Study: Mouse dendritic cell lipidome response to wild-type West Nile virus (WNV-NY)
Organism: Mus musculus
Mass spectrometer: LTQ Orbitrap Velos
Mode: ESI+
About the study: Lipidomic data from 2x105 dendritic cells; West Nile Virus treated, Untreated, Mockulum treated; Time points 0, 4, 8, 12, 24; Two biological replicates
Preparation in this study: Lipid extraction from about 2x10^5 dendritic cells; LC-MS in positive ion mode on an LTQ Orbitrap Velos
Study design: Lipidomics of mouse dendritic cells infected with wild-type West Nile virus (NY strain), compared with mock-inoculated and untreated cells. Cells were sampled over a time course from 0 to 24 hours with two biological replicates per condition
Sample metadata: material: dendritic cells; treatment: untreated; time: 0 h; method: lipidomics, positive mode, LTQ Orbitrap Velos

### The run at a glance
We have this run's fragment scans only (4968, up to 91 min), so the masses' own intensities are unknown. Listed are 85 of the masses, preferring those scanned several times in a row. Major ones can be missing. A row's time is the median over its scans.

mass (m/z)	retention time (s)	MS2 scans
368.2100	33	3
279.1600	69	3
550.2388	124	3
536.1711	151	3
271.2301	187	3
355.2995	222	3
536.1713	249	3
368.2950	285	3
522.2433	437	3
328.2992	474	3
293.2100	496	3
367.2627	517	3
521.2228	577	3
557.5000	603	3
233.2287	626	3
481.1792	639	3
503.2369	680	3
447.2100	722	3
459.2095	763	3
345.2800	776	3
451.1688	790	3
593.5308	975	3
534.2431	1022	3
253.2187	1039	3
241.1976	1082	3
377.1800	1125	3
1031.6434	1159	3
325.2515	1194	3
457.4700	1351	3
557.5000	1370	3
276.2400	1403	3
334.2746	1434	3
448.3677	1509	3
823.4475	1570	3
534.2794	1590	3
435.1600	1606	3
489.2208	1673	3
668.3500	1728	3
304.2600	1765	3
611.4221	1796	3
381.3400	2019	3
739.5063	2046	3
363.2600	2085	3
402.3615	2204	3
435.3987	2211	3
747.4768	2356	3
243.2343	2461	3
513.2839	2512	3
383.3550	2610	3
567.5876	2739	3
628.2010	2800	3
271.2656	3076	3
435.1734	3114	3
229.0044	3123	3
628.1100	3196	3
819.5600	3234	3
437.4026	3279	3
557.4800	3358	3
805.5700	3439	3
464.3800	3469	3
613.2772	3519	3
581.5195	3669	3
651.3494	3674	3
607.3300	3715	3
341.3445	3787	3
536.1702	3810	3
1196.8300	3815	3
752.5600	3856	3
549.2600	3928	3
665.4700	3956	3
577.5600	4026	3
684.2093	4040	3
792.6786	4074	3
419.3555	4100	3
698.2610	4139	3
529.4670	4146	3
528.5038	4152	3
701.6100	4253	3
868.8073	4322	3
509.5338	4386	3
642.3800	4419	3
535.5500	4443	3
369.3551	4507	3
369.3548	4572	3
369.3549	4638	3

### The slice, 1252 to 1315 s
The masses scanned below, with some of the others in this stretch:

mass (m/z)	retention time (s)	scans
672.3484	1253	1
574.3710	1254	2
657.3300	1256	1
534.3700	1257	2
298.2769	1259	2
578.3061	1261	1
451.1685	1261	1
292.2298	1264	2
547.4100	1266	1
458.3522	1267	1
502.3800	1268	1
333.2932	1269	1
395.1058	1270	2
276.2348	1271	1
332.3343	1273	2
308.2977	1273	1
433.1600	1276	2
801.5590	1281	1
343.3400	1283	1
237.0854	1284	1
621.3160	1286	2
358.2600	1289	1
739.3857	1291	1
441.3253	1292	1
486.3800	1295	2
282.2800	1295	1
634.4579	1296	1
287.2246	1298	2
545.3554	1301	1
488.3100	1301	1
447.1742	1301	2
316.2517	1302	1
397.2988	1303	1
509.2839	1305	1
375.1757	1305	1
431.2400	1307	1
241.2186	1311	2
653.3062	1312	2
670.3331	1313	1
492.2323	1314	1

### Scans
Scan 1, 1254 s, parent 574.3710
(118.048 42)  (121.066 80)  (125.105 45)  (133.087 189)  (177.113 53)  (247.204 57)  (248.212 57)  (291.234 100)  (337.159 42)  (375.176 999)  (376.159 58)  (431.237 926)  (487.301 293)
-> Fragments with one fitting formula: 133.087 C6H13O3+, 121.066 C8H9O+. Possible markers: 133.087 (polyethylene glycol unit). No formula scored well. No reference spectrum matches.

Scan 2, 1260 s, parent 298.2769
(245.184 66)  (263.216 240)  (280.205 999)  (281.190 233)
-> Tentative composition C18H36NO2+. Much of the strong signal is not assigned to this ion.

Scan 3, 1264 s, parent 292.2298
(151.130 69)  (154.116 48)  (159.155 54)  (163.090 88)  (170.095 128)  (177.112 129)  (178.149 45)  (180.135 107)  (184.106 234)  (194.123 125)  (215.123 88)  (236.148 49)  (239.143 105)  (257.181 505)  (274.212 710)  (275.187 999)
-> Tentative composition C18H30NO2+. Much of the strong signal is not assigned to this ion.

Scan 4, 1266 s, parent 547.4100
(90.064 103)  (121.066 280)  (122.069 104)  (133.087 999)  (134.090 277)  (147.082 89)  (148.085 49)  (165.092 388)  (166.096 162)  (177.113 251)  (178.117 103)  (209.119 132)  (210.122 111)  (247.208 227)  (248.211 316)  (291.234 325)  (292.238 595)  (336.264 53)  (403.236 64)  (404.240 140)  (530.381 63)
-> Fragments with one fitting formula: 133.087 C6H13O3+, 121.066 C8H9O+. Possible markers: 133.087 (polyethylene glycol unit). Tentative formulas, best first: C27H55N4O7+ 0.09. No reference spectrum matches.

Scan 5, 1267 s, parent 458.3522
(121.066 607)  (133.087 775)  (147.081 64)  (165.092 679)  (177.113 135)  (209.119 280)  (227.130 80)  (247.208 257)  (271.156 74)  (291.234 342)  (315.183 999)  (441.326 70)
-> [M+NH4]+ of C25H44O6; a weak lead is CCCCCCC(C)(C)c1ccc(OCCOCCOCCOCCOCCO)cc1 or something close to it. Likely class: Benzene and substituted derivatives.
Assigned peaks:
  441.326: C25H45O6+
  315.183: C16H27O6+
  271.156: C14H23O5+
  247.208: C17H27O+
  227.130: C12H19O4+
  209.119: C12H17O3+
  165.092: C10H13O2+
  147.081: C10H11O+
  121.066: C8H9O+
Ranked candidates for C25H44O6 [M+NH4]+:
  CCCCCCC(C)(C)c1ccc(OCCOCCOCCOCCOCCO)cc1, p=0.39
  CCCCCCCCCc1ccc(OCCOCCOCCOCCOCCO)cc1, p=0.11
  CCCCCC(C)(CC)c1ccc(OCCOCCOCCOCCOCCO)cc1, p=0.04
  CCC(C)CCC(CC)c1ccc(OCCOCCOCCOCCOCCO)cc1, p=0.04
  something else, p=0.42

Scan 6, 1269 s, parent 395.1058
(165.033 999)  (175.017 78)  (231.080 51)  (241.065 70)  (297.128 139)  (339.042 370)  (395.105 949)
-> Losses from the precursor: C4H8 to 339.042, H3PO4 to 297.128. Tentative formulas, best first: C15H25O8P2+ 0.43; C20H21NaO5P+ 0.09. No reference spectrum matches.

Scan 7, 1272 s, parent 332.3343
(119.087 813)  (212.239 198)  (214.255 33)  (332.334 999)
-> Likely dodecyl-[(4-ethylphenyl)methyl]-dimethylazanium, CCCCCCCCCCCC[N+](C)(C)Cc1ccc(CC)cc1 or a close isomer (C23H42N, [M]+). Likely class: Benzene and substituted derivatives.
Assigned peaks:
  332.334: C23H42N+ (precursor)
  214.255: C14H32N+
  212.239: C14H30N+
  119.087: C9H11+

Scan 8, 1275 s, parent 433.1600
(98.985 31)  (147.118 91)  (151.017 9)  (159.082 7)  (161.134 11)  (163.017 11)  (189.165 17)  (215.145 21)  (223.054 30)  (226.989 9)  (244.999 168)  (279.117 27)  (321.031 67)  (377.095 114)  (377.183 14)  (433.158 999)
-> Fragments with one fitting formula: 161.134 C12H17+, 147.118 C11H15+. No formula scored well. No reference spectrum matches.

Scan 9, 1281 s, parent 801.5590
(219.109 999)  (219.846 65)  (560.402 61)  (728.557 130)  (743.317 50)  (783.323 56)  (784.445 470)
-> Tentative composition C48H73N4O6+. This ion alone may not settle the call.

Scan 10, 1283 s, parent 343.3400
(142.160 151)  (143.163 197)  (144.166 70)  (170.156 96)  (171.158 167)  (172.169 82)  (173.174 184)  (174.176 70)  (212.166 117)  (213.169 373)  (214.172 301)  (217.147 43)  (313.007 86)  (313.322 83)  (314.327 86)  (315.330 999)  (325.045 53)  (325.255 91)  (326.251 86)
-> Fragments with one fitting formula: 142.160 C9H20N+. No formula scored well. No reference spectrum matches.

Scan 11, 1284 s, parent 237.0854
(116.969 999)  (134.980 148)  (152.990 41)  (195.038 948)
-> Likely calcium adduct ion: CaC8H21O3S+.

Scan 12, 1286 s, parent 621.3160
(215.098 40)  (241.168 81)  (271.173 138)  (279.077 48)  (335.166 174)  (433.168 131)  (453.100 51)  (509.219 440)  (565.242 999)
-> Composition C33H51O7P2+; not identified further. This scan alone may not settle the call.

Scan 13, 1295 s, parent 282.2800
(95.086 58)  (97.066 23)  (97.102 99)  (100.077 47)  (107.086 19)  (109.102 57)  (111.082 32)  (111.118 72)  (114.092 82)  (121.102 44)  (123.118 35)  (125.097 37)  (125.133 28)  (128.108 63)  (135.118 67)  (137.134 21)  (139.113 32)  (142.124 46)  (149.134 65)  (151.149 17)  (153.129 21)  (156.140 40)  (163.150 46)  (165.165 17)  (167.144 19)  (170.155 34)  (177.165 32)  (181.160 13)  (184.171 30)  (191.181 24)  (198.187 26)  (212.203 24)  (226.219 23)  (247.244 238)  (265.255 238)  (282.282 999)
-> Tentatively the lipid FA 18:1 amide (C18H35NO, [M+H]+).
Assigned peaks:
  282.282: C18H36NO+ (precursor)
  265.255: C18H33O+
  247.244: C18H31+
  226.219: C14H28NO+
  212.203: C13H26NO+
  198.187: C12H24NO+
  184.171: C11H22NO+
  181.160: C12H21O+
  170.155: C10H20NO+
  167.144: C11H19O+
  165.165: C12H21+
  156.140: C9H18NO+
  153.129: C10H17O+
  151.149: C11H19+
  149.134: C11H17+
  142.124: C8H16NO+
  139.113: C9H15O+
  137.134: C10H17+
  135.118: C10H15+
  128.108: C7H14NO+
  125.133: C9H17+
  125.097: C8H13O+
  123.118: C9H15+
  121.102: C9H13+
  114.092: C6H12NO+
  111.118: C8H15+
  111.082: C7H11O+
  109.102: C8H13+
  107.086: C8H11+
  100.077: C5H10NO+
  97.102: C7H13+
  97.066: C6H9O+
  95.086: C7H11+

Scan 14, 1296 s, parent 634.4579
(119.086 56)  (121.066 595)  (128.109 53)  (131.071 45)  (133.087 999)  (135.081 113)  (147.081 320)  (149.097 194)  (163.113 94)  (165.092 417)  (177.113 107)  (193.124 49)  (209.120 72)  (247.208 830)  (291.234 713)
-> Tentatively Nonoxynol-9, CCCCCCCCCc1ccc(OCCOCCOCCOCCOCCOCCOCCOCCOCCO)cc1 (C33H60O10, [M+NH4]+). Likely class: Phenol ethers.
Assigned peaks:
  291.234: C19H31O2+
  247.208: C17H27O+
  209.120: C12H17O3+
  193.124: C12H17O2+
  177.113: C8H17O4+
  165.092: C10H13O2+
  163.113: C11H15O+
  149.097: C10H13O+
  147.081: C10H11O+
  135.081: C9H11O+
  133.087: C6H13O3+
  131.071: C6H11O3+
  121.066: C8H9O+
  119.086: C9H11+
Ranked candidates for C33H60O10 [M+NH4]+:
  Nonoxynol-9, CCCCCCCCCc1ccc(OCCOCCOCCOCCOCCOCCOCCOCCOCCO)cc1, p=0.51
  CCC(C)CCC(CC)c1ccc(OCCOCCOCCOCCOCCOCCOCCOCCOCCO)cc1, p=0.07
  CCC(C)CC(C)(CC)c1ccc(OCCOCCOCCOCCOCCOCCOCCOCCOCCO)cc1, p=0.06
  CCCCCCC(C)(C)c1ccc(OCCOCCOCCOCCOCCOCCOCCOCCOCCO)cc1, p=0.05
  something else, p=0.31

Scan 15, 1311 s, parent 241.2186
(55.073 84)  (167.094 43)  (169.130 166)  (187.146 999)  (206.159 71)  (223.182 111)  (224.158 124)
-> Composition C15H29O2+; not identified further. This scan alone may not settle the call. Much of the strong signal is not assigned to this ion.

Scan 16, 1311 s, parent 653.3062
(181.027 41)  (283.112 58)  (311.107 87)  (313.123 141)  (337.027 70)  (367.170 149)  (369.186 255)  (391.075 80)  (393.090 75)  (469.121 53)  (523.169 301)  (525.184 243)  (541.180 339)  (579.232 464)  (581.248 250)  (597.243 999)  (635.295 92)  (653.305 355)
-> Losses from the precursor: C4H8 to 597.243. Tentative formulas, best first: C33H51O9P2+ 0.67; C40H42N2NaO5+ 0.25. If right, neutral C33H50O9P2, [M+H]+. Under C33H51O9P2+: assigned ions: 635.295 C33H49O8P2+, 597.243 C29H43O9P2+, 581.248 C29H43O8P2+, 579.232 C29H41O8P2+, 541.180 C25H35O9P2+, 525.184 C25H35O8P2+, 523.169 C25H33O8P2+, 469.121 C21H27O8P2+, 393.090 C15H23O8P2+, 391.075 C15H21O8P2+, 369.186 C19H30O5P+, 367.170 C19H28O5P+, 337.027 C11H15O8P2+, 313.123 C15H22O5P+, 311.107 C15H20O5P+, 283.112 C14H20O4P+, 181.027 C5H10O5P+. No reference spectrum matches.

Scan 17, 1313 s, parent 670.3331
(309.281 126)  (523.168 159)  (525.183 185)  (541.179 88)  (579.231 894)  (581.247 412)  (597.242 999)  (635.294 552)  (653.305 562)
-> Tentative composition C33H54NO9P2+.
Assigned peaks:
  653.305: C33H51O9P2+
  635.294: C33H49O8P2+
  597.242: C29H43O9P2+
  581.247: C29H43O8P2+
  541.179: C25H35O9P2+
  525.183: C25H35O8P2+
  309.281: C20H37O2+

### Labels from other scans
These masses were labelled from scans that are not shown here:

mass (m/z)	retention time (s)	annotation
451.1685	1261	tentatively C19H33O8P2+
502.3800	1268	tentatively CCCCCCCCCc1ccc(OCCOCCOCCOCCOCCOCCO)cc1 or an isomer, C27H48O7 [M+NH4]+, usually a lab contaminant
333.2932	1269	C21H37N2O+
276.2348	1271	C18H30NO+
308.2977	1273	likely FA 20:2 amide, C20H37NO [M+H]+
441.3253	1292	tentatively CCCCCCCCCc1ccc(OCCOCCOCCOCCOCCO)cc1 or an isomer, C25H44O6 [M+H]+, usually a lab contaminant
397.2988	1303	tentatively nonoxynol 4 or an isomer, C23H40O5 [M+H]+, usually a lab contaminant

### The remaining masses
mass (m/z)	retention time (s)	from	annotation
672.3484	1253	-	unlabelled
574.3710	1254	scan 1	unlabelled
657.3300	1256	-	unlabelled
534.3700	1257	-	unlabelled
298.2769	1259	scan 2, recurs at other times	tentatively C18H36NO2+ (the spectrum may be mixed) (perhaps background, or a peak's tail)
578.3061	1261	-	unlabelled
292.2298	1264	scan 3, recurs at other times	tentatively C18H30NO2+ (the spectrum may be mixed) (perhaps background, or a peak's tail)
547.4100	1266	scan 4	unlabelled
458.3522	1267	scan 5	tentatively CCCCCCC(C)(C)c1ccc(OCCOCCOCCOCCOCCO)cc1 or an isomer, C25H44O6 [M+NH4]+, usually a lab contaminant
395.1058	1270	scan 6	unlabelled
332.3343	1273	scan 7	likely dodecyl-[(4-ethylphenyl)methyl]-dimethylazanium or an isomer, C23H42N [M]+, usually a lab contaminant
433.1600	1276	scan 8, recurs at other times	unlabelled (perhaps background, or a peak's tail)
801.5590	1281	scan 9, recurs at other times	tentatively C48H73N4O6+ (perhaps background, or a peak's tail)
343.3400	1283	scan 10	unlabelled
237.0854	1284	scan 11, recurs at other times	probably a calcium adduct ion (perhaps background, or a peak's tail)
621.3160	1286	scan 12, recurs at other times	probably C33H51O7P2+ (perhaps background, or a peak's tail)
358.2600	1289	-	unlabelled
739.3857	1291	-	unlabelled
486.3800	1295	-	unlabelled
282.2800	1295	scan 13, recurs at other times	tentatively FA 18:1 amide, C18H35NO [M+H]+, usually a lab contaminant (perhaps background, or a peak's tail)
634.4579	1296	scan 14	tentatively Nonoxynol-9, C33H60O10 [M+NH4]+, usually a lab contaminant
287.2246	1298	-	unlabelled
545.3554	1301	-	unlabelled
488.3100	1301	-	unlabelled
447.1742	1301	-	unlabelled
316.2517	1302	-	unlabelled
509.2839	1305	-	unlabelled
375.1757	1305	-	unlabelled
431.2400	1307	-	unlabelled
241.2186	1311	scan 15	probably C15H29O2+ (the spectrum may be mixed)
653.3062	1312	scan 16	unlabelled
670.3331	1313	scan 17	tentatively C33H54NO9P2+
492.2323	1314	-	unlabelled